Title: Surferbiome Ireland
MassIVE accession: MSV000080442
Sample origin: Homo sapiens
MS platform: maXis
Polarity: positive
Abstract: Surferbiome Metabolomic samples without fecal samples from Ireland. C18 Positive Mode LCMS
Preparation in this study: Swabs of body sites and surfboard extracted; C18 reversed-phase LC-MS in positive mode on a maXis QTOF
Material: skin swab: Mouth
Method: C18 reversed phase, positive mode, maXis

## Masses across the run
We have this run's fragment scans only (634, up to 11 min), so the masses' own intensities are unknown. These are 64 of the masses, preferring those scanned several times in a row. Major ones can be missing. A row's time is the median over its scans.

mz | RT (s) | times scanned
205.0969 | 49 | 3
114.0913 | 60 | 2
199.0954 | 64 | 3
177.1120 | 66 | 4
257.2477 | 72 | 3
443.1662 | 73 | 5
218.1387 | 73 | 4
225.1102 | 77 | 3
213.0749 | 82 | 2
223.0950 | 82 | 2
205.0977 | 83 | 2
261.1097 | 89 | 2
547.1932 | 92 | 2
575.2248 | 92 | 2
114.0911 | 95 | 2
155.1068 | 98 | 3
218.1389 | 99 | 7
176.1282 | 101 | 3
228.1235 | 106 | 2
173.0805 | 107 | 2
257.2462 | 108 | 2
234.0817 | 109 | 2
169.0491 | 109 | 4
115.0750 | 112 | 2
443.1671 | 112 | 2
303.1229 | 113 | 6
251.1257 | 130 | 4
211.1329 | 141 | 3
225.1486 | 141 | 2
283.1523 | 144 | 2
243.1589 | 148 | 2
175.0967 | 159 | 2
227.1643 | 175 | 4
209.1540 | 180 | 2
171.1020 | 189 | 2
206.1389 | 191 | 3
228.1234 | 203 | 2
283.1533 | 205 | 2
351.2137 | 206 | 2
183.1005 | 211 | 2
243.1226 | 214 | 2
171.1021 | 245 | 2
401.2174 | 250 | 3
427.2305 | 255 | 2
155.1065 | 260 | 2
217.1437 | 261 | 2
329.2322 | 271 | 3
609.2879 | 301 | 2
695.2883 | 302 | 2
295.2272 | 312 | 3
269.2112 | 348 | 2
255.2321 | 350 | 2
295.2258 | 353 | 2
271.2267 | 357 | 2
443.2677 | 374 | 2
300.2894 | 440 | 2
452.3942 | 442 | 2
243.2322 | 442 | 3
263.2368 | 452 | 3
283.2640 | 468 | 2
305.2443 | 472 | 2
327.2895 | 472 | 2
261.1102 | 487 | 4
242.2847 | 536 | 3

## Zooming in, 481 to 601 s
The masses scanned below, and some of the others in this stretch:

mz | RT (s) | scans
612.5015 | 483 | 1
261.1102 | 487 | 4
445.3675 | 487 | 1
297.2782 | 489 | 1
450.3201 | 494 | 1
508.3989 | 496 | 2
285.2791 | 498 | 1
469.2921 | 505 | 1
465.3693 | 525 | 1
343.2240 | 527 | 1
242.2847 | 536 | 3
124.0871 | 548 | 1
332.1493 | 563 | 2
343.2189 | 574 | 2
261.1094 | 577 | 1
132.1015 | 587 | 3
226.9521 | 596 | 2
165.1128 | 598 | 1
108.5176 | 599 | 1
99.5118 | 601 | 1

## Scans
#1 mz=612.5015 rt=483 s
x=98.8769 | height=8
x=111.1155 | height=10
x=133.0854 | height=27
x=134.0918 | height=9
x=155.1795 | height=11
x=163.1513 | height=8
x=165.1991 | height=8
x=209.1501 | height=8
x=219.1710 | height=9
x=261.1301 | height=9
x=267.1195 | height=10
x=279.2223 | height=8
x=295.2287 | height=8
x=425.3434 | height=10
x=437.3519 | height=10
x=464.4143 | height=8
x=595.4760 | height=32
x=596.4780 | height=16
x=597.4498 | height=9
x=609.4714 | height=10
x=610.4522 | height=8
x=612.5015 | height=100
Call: Best ion formula, uncertain: C32H70NO9+. A better scan would help confirm this.

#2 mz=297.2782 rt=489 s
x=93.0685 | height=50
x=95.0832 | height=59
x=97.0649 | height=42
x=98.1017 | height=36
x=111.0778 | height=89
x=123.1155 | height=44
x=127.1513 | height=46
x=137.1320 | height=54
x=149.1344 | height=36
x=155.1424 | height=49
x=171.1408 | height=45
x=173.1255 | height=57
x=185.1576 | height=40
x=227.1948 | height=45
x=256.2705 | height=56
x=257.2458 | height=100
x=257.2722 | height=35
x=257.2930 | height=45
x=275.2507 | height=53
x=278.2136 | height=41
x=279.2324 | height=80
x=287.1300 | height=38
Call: Best ion formula, uncertain: C19H37O2+. Some main peaks are unassigned, so the spectrum may be mixed.

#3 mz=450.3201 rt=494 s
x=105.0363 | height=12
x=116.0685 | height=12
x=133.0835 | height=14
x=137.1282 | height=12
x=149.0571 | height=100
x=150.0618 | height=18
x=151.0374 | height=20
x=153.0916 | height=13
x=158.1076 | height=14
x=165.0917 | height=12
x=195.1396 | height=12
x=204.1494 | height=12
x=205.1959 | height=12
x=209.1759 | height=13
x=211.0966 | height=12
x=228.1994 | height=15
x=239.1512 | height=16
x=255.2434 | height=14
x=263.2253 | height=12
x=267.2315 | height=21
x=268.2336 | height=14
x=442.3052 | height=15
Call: Composition C26H44NO5+; not identified further. A better scan would help confirm this. Some main peaks are unassigned, so the spectrum may be mixed.

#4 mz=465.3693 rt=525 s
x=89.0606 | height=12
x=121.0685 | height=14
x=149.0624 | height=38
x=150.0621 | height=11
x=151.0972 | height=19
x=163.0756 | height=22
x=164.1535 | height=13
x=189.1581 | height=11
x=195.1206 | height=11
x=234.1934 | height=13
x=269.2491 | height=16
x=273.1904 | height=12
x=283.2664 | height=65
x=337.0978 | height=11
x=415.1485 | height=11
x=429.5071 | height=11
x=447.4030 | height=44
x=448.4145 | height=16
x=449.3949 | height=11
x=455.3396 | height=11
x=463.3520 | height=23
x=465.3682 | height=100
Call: Low-mass fragments fit 89.0606 C4H9O2+. Commonly read as 89.0606 (polyethylene glycol unit), though other structures fit. Formula: undetermined. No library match.

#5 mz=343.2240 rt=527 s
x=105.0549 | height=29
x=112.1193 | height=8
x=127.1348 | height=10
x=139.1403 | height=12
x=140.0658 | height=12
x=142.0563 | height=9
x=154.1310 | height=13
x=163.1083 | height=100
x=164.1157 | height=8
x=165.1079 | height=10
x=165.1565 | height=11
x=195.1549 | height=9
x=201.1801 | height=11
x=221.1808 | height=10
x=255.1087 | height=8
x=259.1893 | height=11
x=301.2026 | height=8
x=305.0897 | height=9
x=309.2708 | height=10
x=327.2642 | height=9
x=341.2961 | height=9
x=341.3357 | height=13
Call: Best ion formula, uncertain: C17H31N2O5+.
Fragment ions: 105.0549 C4H9O3+ | 163.1083 C6H15N2O3+ (C11H16O2 lost) | 259.1893 C14H27O4+ (C3H4N2O lost) | 301.2026 C16H29O5+ (CH2N2 lost)

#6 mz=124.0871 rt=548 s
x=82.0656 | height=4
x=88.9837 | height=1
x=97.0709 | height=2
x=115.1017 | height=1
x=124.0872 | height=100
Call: Likely formula C6H9N3 ([M+H]+, ion C6H10N3+).
Chance of each structure for C6H9N3 [M+H]+: 2-amino-4,6-dimethylpyrimidine, Cc1cc(C)nc(N)n1: 0.25 | 7-methyl-5H-1,3-diazepin-2-amine, CC1=CCC=NC(N)=N1: 0.04 | something else: 0.71
Fragment ions: 82.0656 C5H8N+ (CH2N2 lost) | 124.0872 precursor

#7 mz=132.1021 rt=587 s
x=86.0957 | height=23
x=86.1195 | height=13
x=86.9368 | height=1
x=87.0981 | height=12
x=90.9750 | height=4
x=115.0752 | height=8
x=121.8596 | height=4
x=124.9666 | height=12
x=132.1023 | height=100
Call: Likely formula C6H13NO2 ([M+H]+, ion C6H14NO2+).

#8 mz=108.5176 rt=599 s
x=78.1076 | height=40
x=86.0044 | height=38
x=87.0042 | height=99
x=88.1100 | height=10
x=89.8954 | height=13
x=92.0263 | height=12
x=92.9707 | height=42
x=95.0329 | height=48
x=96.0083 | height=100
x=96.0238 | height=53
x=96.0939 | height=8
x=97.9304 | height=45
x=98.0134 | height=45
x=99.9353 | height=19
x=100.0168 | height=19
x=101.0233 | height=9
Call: Formula: undetermined. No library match.

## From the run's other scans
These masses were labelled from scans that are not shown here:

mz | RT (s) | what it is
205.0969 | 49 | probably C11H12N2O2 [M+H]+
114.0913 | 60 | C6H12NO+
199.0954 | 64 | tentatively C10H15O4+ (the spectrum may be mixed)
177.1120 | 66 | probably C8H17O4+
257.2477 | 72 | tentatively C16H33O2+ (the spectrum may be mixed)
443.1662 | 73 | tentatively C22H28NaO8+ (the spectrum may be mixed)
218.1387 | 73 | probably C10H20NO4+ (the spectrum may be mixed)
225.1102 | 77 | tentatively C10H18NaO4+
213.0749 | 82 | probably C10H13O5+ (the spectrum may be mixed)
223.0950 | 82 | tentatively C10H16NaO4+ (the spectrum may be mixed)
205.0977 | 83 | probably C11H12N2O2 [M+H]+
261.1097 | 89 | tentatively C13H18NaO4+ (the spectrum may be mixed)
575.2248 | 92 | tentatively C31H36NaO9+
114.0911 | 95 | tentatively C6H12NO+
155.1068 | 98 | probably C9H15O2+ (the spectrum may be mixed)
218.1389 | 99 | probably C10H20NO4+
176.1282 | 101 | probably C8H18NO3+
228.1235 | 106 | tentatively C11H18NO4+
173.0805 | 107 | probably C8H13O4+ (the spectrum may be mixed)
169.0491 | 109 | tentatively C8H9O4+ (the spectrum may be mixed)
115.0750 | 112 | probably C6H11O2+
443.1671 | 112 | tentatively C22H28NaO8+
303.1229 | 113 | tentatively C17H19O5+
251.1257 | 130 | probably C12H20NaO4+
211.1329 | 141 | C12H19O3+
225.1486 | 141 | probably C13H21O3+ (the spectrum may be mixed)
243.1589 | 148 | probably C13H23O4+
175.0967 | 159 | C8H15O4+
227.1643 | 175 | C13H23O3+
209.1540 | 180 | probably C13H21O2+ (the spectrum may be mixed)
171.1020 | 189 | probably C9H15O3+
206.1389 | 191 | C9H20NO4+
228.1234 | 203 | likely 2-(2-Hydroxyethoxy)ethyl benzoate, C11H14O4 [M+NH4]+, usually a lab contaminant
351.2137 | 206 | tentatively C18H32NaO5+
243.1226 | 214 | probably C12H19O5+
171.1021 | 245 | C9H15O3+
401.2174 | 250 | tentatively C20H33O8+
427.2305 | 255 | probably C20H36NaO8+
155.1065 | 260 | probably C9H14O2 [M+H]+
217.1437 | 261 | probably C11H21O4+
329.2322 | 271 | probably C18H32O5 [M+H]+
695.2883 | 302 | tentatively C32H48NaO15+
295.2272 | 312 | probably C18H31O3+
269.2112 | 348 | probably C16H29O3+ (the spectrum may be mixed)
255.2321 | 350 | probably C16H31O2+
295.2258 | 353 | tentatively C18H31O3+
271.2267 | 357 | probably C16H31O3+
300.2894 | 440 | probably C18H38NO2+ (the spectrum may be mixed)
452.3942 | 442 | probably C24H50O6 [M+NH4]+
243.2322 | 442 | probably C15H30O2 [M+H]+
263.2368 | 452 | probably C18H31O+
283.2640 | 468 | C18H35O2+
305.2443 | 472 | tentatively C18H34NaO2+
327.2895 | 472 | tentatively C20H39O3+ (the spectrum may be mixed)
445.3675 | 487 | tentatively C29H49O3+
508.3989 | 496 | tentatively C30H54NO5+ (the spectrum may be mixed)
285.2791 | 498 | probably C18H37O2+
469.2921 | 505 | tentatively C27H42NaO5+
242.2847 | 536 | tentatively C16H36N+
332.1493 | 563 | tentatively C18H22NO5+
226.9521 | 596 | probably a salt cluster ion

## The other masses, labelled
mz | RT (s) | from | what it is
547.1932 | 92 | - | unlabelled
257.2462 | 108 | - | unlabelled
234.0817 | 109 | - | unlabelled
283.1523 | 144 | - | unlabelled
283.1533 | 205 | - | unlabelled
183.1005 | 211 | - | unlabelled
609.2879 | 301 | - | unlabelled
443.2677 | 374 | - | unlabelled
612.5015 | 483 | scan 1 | tentatively C32H70NO9+
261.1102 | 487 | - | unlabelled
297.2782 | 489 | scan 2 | tentatively C19H37O2+ (the spectrum may be mixed)
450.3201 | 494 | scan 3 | probably C26H44NO5+ (the spectrum may be mixed)
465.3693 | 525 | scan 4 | unlabelled
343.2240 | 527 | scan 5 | tentatively C17H31N2O5+
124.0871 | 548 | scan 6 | probably C6H9N3 [M+H]+
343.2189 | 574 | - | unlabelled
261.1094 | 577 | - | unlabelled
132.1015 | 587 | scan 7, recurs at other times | probably C6H13NO2 [M+H]+ (perhaps background, or a peak's tail)
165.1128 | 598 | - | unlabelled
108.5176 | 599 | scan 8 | unlabelled
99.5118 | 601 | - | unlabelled